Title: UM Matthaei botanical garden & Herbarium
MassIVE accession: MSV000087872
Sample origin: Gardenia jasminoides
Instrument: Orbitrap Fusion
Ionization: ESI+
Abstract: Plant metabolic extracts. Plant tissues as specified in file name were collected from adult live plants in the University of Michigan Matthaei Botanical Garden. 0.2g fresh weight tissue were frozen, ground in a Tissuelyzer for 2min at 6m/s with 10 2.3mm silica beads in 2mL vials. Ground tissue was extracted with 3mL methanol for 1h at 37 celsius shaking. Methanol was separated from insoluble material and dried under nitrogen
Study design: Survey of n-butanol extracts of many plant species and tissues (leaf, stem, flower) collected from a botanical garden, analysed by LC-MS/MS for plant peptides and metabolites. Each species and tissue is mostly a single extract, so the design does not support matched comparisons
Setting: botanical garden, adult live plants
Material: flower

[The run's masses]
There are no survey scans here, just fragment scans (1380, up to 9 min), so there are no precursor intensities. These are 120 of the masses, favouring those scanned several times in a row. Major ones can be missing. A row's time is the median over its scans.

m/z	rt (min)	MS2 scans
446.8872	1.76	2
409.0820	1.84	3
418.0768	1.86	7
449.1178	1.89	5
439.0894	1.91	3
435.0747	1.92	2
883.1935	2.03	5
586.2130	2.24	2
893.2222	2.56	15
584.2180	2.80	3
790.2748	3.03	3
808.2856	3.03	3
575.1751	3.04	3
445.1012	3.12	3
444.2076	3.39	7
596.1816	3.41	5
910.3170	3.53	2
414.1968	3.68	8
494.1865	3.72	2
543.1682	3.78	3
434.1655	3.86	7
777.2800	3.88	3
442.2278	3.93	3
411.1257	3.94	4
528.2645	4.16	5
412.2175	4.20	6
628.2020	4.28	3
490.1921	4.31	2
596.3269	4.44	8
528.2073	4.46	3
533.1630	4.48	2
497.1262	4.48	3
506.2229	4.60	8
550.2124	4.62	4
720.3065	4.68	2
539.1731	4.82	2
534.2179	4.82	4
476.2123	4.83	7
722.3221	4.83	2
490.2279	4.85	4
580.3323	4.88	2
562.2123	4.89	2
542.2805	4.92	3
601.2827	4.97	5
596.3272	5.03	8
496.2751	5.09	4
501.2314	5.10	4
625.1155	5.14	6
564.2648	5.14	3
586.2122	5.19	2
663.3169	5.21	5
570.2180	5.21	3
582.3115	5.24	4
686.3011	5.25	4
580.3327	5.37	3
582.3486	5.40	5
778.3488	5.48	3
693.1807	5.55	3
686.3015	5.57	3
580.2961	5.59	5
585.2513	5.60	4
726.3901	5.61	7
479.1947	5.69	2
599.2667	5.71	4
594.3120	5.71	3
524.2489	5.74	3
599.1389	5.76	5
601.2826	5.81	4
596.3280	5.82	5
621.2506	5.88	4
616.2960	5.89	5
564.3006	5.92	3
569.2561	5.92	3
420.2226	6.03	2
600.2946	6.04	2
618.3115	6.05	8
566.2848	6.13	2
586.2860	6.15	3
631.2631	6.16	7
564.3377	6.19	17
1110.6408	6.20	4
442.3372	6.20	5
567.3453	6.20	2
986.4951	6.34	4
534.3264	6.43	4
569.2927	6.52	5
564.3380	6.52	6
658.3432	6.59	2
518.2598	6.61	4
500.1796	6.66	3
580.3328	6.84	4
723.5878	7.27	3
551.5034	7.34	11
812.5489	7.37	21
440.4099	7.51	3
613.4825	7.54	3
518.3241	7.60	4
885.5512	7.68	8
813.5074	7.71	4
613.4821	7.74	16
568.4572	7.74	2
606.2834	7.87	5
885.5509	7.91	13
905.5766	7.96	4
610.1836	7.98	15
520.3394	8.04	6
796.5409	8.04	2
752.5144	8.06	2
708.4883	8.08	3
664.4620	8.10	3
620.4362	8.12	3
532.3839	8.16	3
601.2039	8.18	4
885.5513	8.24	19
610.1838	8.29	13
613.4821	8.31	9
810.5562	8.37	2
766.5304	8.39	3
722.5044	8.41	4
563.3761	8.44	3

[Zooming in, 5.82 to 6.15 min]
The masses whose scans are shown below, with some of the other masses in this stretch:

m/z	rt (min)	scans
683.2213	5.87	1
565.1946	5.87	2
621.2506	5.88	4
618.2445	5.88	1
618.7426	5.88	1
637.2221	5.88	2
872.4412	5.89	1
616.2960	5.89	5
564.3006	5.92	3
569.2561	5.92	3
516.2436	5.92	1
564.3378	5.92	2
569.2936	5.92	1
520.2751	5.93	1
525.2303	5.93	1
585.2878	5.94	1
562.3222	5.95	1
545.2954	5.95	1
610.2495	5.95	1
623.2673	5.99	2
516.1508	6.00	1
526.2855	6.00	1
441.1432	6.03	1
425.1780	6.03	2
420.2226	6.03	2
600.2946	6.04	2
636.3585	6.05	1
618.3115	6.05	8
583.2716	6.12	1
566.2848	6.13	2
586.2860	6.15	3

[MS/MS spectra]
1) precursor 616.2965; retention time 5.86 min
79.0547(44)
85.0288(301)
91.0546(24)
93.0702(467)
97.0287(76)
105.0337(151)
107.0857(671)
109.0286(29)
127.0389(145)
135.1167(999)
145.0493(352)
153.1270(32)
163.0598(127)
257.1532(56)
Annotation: C29H46NO13+; most likely C29H42O13 as [M+NH4]+. No structure assigned. Confidence 0.99. Class: Prenol lipids.
Peak assignments:
79.0547 = C6H7+
85.0288 = C4H5O2+
93.0702 = C7H9+
97.0287 = C5H5O2+
105.0337 = C7H5O+
107.0857 = C8H11+
127.0389 = C6H7O3+
135.1167 = C10H15+
145.0493 = C6H9O4+
163.0598 = C6H11O5+
257.1532 = C17H21O2+

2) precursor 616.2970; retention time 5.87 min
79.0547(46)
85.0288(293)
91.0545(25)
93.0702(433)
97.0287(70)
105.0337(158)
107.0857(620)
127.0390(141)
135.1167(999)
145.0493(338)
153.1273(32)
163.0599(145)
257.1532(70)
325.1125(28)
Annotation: C29H46NO13+; most likely C29H42O13 as [M+NH4]+. No structure assigned. Confidence 0.99. Class: Prenol lipids.
Peak assignments:
79.0547 = C6H7+
85.0288 = C4H5O2+
93.0702 = C7H9+
97.0287 = C5H5O2+
105.0337 = C7H5O+
107.0857 = C8H11+
127.0390 = C6H7O3+
135.1167 = C10H15+
145.0493 = C6H9O4+
163.0599 = C6H11O5+
257.1532 = C17H21O2+

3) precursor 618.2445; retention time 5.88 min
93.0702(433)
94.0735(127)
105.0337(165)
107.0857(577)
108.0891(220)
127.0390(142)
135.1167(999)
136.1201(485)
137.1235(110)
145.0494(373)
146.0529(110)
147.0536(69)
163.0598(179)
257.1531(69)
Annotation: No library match. Formula: undetermined. By mass alone: 145.0494 C6H9O4+, 135.1167 C10H15+, 127.0390 C6H7O3+, 107.0857 C8H11+, 93.0702 C7H9+.

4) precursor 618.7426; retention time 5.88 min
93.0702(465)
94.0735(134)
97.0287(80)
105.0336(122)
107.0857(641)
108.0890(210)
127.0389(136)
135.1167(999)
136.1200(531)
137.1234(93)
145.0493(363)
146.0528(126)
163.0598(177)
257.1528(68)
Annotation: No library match. Formula: undetermined. By mass alone: 145.0493 C6H9O4+, 135.1167 C10H15+, 127.0389 C6H7O3+, 107.0857 C8H11+, 97.0287 C5H5O2+, 93.0702 C7H9+.

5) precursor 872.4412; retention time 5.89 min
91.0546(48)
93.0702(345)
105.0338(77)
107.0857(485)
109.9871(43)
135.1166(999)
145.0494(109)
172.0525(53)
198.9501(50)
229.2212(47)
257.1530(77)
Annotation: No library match. Formula: undetermined. By mass alone: 145.0494 C6H9O4+, 135.1166 C10H15+, 107.0857 C8H11+, 93.0702 C7H9+.

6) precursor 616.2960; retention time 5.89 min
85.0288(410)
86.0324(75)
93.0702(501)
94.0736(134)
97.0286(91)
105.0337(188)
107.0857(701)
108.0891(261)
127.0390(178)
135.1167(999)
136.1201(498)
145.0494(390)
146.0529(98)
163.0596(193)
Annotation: C29H46NO13+; most likely C29H42O13 as [M+NH4]+. No structure assigned. Confidence 0.96. Class: Prenol lipids.
Peak assignments:
85.0288 = C4H5O2+
93.0702 = C7H9+
97.0286 = C5H5O2+
105.0337 = C7H5O+
107.0857 = C8H11+
127.0390 = C6H7O3+
135.1167 = C10H15+
145.0494 = C6H9O4+
163.0596 = C6H11O5+

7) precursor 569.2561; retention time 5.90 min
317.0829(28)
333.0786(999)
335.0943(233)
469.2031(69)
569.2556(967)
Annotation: C26H42NaO12+; most likely C26H42O12 as [M+Na]+. No structure assigned. Confidence 0.98.
Peak assignments:
333.0786 = C11H18NaO10+
335.0943 = C11H20NaO10+
469.2031 = C21H34NaO10+ loss of C5H8O2
569.2556 = precursor

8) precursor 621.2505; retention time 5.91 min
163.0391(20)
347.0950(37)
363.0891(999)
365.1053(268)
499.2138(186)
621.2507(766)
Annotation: Appears at about the same time as scan 1, and the two masses fit one molecule, C29H42O13, as [M+NH4]+ there and [M+Na]+ here. That would make the ion C29H42NaO13+.
Peak assignments:
363.0891 = C12H20NaO11+
365.1053 = C12H22NaO11+
499.2138 = C22H36NaO11+ loss of C7H6O2
621.2507 = precursor

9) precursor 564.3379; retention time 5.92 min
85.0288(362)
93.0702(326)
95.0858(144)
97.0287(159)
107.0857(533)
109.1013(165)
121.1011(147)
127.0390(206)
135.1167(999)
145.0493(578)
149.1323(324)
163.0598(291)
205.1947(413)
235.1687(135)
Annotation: C27H50NO11+; most likely C27H46O11 as [M+NH4]+. No structure assigned. Confidence 0.95.
Peak assignments:
85.0288 = C4H5O2+
93.0702 = C7H9+
95.0858 = C7H11+
97.0287 = C5H5O2+
107.0857 = C8H11+
109.1013 = C8H13+
121.1011 = C9H13+
127.0390 = C6H7O3+
135.1167 = C10H15+
145.0493 = C6H9O4+
149.1323 = C11H17+
163.0598 = C6H11O5+
205.1947 = C15H25+
235.1687 = C15H23O2+

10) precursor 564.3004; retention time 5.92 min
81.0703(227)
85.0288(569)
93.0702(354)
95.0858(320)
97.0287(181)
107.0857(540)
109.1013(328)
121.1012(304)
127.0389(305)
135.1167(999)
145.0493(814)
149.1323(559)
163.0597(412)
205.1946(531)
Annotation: Appears at about the same time as scan 7, and the two masses fit one molecule, C26H42O12, as [M+Na]+ there and [M+NH4]+ here. That would make the ion C26H46NO12+.
Peak assignments:
81.0703 = C6H9+
85.0288 = C4H5O2+
93.0702 = C7H9+
95.0858 = C7H11+
97.0287 = C5H5O2+
107.0857 = C8H11+
109.1013 = C8H13+
121.1012 = C9H13+
127.0389 = C6H7O3+
135.1167 = C10H15+
145.0493 = C6H9O4+
149.1323 = C11H17+
163.0597 = C6H11O5+
205.1946 = C15H25+

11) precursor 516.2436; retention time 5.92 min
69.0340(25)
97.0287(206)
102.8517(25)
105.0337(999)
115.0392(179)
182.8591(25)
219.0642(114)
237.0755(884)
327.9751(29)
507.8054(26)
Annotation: Ion formula probably C24H38NO11+. Confidence 0.81.
Peak assignments:
97.0287 = C5H5O2+
105.0337 = C7H5O+
115.0392 = C5H7O3+
237.0755 = C12H13O5+

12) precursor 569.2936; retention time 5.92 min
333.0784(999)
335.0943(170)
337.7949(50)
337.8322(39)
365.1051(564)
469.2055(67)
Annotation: Elutes with scan 9, and together they fit one molecule, C27H46O11, as [M+NH4]+ there and [M+Na]+ here. The ion is then C27H46NaO11+.
Peak assignments:
333.0784 = C11H18NaO10+
335.0943 = C11H20NaO10+
365.1051 = C12H22NaO11+
469.2055 = C21H34NaO10+ loss of C6H12O

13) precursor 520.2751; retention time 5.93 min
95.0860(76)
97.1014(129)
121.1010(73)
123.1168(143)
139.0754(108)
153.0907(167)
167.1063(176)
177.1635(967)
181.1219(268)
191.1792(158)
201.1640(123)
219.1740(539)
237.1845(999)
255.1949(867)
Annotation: C24H42NO11+; most likely C24H38O11 as [M+NH4]+. No structure assigned. Confidence 0.95.
Peak assignments:
95.0860 = C7H11+
97.1014 = C7H13+
121.1010 = C9H13+
123.1168 = C9H15+
139.0754 = C8H11O2+
153.0907 = C9H13O2+
167.1063 = C10H15O2+
177.1635 = C13H21+
181.1219 = C11H17O2+
191.1792 = C14H23+
201.1640 = C15H21+
219.1740 = C15H23O+
237.1845 = C15H25O2+
255.1949 = C15H27O3+

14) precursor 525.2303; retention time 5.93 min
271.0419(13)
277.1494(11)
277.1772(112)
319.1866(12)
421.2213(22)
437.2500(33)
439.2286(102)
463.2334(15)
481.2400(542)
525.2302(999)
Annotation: Elutes with scan 13, and together they fit one molecule, C24H38O11, as [M+NH4]+ there and [M+Na]+ here. So this ion is probably C24H38NaO11+.
Peak assignments:
277.1772 = C15H26NaO3+
421.2213 = C23H33O7+
437.2500 = C22H38NaO7+ loss of C2O4
481.2400 = C23H38NaO9+ loss of CO2
525.2302 = precursor

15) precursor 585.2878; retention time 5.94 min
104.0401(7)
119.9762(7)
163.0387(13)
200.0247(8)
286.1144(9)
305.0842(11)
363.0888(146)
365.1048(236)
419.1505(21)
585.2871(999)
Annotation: C27H46NaO12+; most likely C27H46O12 as [M+Na]+. No structure assigned. Confidence 0.97. Class: Prenol lipids.
Peak assignments:
163.0387 = C9H7O3+
305.0842 = C10H18NaO9+
363.0888 = C12H20NaO11+
365.1048 = C12H22NaO11+
585.2871 = precursor

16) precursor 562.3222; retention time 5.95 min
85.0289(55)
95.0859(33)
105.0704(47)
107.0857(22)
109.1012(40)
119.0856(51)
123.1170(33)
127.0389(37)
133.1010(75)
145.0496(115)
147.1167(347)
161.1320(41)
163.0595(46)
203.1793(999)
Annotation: C27H48NO11+; most likely C27H44O11 as [M+NH4]+. No structure assigned. Confidence 0.99.
Peak assignments:
85.0289 = C4H5O2+
105.0704 = C8H9+
109.1012 = C8H13+
119.0856 = C9H11+
133.1010 = C10H13+
145.0496 = C6H9O4+
147.1167 = C11H15+
161.1320 = C12H17+
163.0595 = C6H11O5+
203.1793 = C15H23+

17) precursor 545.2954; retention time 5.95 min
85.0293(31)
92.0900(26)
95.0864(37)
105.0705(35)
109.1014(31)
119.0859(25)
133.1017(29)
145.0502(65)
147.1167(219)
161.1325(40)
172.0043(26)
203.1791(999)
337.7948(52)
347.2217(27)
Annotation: Comes out with scan 16, and the two masses fit one molecule, C27H44O11, as [M+NH4]+ there and [M+H]+ here. That would make the ion C27H45O11+.
Peak assignments:
145.0502 = C6H9O4+
147.1167 = C11H15+
161.1325 = C12H17+
203.1791 = C15H23+

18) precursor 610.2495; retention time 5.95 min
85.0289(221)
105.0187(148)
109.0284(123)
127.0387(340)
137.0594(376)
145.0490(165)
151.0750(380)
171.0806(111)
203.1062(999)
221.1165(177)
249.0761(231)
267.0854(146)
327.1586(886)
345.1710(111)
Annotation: C29H40NO13+; most likely C29H36O13 as [M+NH4]+. No structure assigned. Confidence 0.97.
Peak assignments:
85.0289 = C4H5O2+
105.0187 = C3H5O4+
109.0284 = C6H5O2+
127.0387 = C6H7O3+
137.0594 = C8H9O2+
145.0490 = C6H9O4+
151.0750 = C9H11O2+
171.0806 = C12H11O+
203.1062 = C13H15O2+
221.1165 = C13H17O3+
249.0761 = C13H13O5+
267.0854 = C13H15O6+
327.1586 = C20H23O4+

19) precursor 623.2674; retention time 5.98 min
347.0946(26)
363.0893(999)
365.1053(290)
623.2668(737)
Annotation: Ion formula probably C29H44NaO13+. Confidence 0.83.
Peak assignments:
363.0893 = C12H20NaO11+
365.1053 = C12H22NaO11+
623.2668 = precursor

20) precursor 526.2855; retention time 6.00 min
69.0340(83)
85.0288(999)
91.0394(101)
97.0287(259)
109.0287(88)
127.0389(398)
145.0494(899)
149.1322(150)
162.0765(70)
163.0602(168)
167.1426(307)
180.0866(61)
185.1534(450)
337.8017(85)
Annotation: C23H44NO12+; most likely C23H40O12 as [M+NH4]+. No structure assigned. Confidence 0.99.
Peak assignments:
69.0340 = C4H5O+
85.0288 = C4H5O2+
91.0394 = C3H7O3+
97.0287 = C5H5O2+
109.0287 = C6H5O2+
127.0389 = C6H7O3+
145.0494 = C6H9O4+
149.1322 = C11H17+
162.0765 = C6H12NO4+
163.0602 = C6H11O5+
167.1426 = C11H19O+
180.0866 = C6H14NO5+
185.1534 = C11H21O2+

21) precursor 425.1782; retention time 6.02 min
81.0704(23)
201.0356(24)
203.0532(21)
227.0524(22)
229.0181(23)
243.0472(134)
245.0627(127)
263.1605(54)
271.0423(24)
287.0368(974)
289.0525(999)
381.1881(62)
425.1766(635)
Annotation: C19H30NaO9+; most likely C19H30O9 as [M+Na]+. No structure assigned. Confidence 0.98.
Structure candidates for C19H30O9 [M+Na]+, most likely first:
C=CC(C)(CCC=C(C)C)OC1OC(COC(=O)CC(=O)O)C(O)C(O)C1O: 0.49
CC(C)=CCCC(C)=CCOC1OC(COC(=O)CC(=O)O)C(O)C(O)C1O: 0.18
other: 0.33
Peak assignments:
243.0472 = C8H12NaO7+ loss of C11H18O2
245.0627 = C8H14NaO7+ loss of C11H16O2
287.0368 = C9H12NaO9+ loss of C10H18
289.0525 = C9H14NaO9+ loss of C10H16
381.1881 = C18H30NaO7+ loss of CO2
425.1766 = precursor

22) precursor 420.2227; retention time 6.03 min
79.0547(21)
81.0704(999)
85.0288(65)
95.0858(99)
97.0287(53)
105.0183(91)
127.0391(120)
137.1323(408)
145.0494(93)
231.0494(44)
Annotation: Comes out with scan 21, and the two masses fit one molecule, C19H30O9, as [M+Na]+ there and [M+NH4]+ here. The ion is then C19H34NO9+.
Structure candidates for C19H30O9 [M+NH4]+, most likely first:
C=CC(C)(CCC=C(C)C)OC1OC(COC(=O)CC(=O)O)C(O)C(O)C1O: 0.44
CC(C)=CCCC(C)=CCOC1OC(COC(=O)CC(=O)O)C(O)C(O)C1O: 0.33
other: 0.23
Peak assignments:
81.0704 = C6H9+
85.0288 = C4H5O2+
95.0858 = C7H11+
97.0287 = C5H5O2+
105.0183 = C3H5O4+
127.0391 = C6H7O3+
137.1323 = C10H17+
145.0494 = C6H9O4+
231.0494 = C9H11O7+ loss of C10H23NO2

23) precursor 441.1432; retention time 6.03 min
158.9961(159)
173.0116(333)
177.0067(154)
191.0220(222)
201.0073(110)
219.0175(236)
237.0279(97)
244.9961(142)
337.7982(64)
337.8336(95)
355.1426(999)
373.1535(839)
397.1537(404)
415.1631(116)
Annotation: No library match. Formula: undetermined. Losses from the precursor: CO2 to 397.1537, C3H2O3 to 355.1426.

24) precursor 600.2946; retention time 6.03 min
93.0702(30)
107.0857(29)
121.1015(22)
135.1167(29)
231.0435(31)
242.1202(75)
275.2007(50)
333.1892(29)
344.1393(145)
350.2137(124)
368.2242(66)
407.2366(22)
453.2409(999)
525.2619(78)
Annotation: C28H46N3O9S+; most likely C28H45N3O9S as [M+H]+. No structure assigned. This ion alone may not settle the call. Confidence 0.75.
Peak assignments:
242.1202 = C12H20NO2S+
275.2007 = C18H27O2+
344.1393 = C15H24N2O5S+•
350.2137 = C20H32NO2S+
368.2242 = C20H34NO3S+
453.2409 = C23H37N2O5S+ loss of C5H9NO4
525.2619 = C26H41N2O7S+ loss of C2H5NO2

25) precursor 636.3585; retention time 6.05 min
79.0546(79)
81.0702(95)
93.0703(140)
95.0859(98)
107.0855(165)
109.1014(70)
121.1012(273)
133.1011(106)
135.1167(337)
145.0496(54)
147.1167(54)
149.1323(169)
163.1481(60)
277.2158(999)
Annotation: Ion formula probably C30H54NO13+. Confidence 0.51.
Peak assignments:
79.0546 = C6H7+
81.0702 = C6H9+
93.0703 = C7H9+
95.0859 = C7H11+
107.0855 = C8H11+
109.1014 = C8H13+
121.1012 = C9H13+
133.1011 = C10H13+
135.1167 = C10H15+
145.0496 = C6H9O4+
147.1167 = C11H15+
149.1323 = C11H17+
163.1481 = C12H19+
277.2158 = C18H29O2+

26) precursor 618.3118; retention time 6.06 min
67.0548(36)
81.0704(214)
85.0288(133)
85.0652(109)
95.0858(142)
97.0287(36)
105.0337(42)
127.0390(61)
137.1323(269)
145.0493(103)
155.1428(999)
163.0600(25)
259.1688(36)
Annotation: C29H48NO13+; most likely C29H44O13 as [M+NH4]+. No structure assigned. Confidence 0.99.
Peak assignments:
81.0704 = C6H9+
85.0288 = C4H5O2+
85.0652 = C5H9O+
95.0858 = C7H11+
105.0337 = C7H5O+
127.0390 = C6H7O3+
137.1323 = C10H17+
145.0493 = C6H9O4+
155.1428 = C10H19O+

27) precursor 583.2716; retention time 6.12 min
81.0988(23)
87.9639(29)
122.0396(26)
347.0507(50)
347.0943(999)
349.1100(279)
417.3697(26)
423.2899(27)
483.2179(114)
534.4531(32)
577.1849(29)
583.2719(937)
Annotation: Ion formula probably C27H44NaO12+. Confidence 0.73.
Peak assignments:
347.0943 = C12H20NaO10+
349.1100 = C12H22NaO10+
583.2719 = precursor

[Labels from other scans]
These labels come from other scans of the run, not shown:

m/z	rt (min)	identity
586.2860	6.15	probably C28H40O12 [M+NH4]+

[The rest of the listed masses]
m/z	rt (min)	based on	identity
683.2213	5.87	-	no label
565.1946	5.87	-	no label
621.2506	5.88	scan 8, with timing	probably [M+Na]+ of the molecule that gives 616.2960 (C29H42O13)
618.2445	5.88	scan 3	no label
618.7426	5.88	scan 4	no label
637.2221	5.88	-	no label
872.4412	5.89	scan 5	no label
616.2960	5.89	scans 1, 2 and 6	probably C29H42O13 [M+NH4]+
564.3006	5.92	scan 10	probably C26H42O12 [M+NH4]+
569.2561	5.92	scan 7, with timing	probably [M+Na]+ of the molecule that gives 564.3006 (C26H42O12)
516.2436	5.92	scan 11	tentatively C24H38NO11+
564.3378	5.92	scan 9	probably C27H46O11 [M+NH4]+
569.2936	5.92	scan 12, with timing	probably [M+Na]+ of the molecule that gives 564.3378 (C27H46O11)
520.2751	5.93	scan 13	probably C24H38O11 [M+NH4]+
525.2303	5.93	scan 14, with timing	probably [M+Na]+ of the molecule that gives 520.2751 (C24H38O11)
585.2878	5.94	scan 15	probably C27H46O12 [M+Na]+
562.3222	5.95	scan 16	probably C27H44O11 [M+NH4]+
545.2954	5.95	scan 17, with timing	probably [M+H]+ of the molecule that gives 562.3222 (C27H44O11)
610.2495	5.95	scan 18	probably C29H36O13 [M+NH4]+
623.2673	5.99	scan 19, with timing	probably [M+Na]+ of the molecule that gives 618.3115 (C29H44O13)
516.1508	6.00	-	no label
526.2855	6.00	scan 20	probably C23H40O12 [M+NH4]+
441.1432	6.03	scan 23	no label
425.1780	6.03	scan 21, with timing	probably [M+Na]+ of the molecule that gives 420.2226 (C19H30O9)
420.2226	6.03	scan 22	probably C19H30O9 [M+NH4]+
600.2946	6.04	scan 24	probably C28H45N3O9S [M+H]+
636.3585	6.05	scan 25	tentatively C30H54NO13+
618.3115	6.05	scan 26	probably C29H44O13 [M+NH4]+
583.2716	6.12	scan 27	tentatively C27H44NaO12+
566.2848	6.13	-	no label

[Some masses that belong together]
- At 5.89 min, 2 masses probably come from one molecule, C29H42O13: 616.2960 [M+NH4]+ and 621.2506 [M+Na]+.
- At 5.92 min, 2 masses probably come from one molecule, C26H42O12: 564.3006 [M+NH4]+ and 569.2561 [M+Na]+.
- At 5.92 min, 2 masses probably come from one molecule, C27H46O11: 564.3378 [M+NH4]+ and 569.2936 [M+Na]+.
- At 5.93 min, 2 masses probably come from one molecule, C24H38O11: 520.2751 [M+NH4]+ and 525.2303 [M+Na]+.
- At 5.95 min, 2 masses probably come from one molecule, C27H44O11: 562.3222 [M+NH4]+ and 545.2954 [M+H]+.
- At 6.03 min, 2 masses probably come from one molecule, C19H30O9: 420.2226 [M+NH4]+ and 425.1780 [M+Na]+.
- At 6.05 min, 2 masses probably come from one molecule, C29H44O13: 618.3115 [M+NH4]+ and 623.2673 [M+Na]+.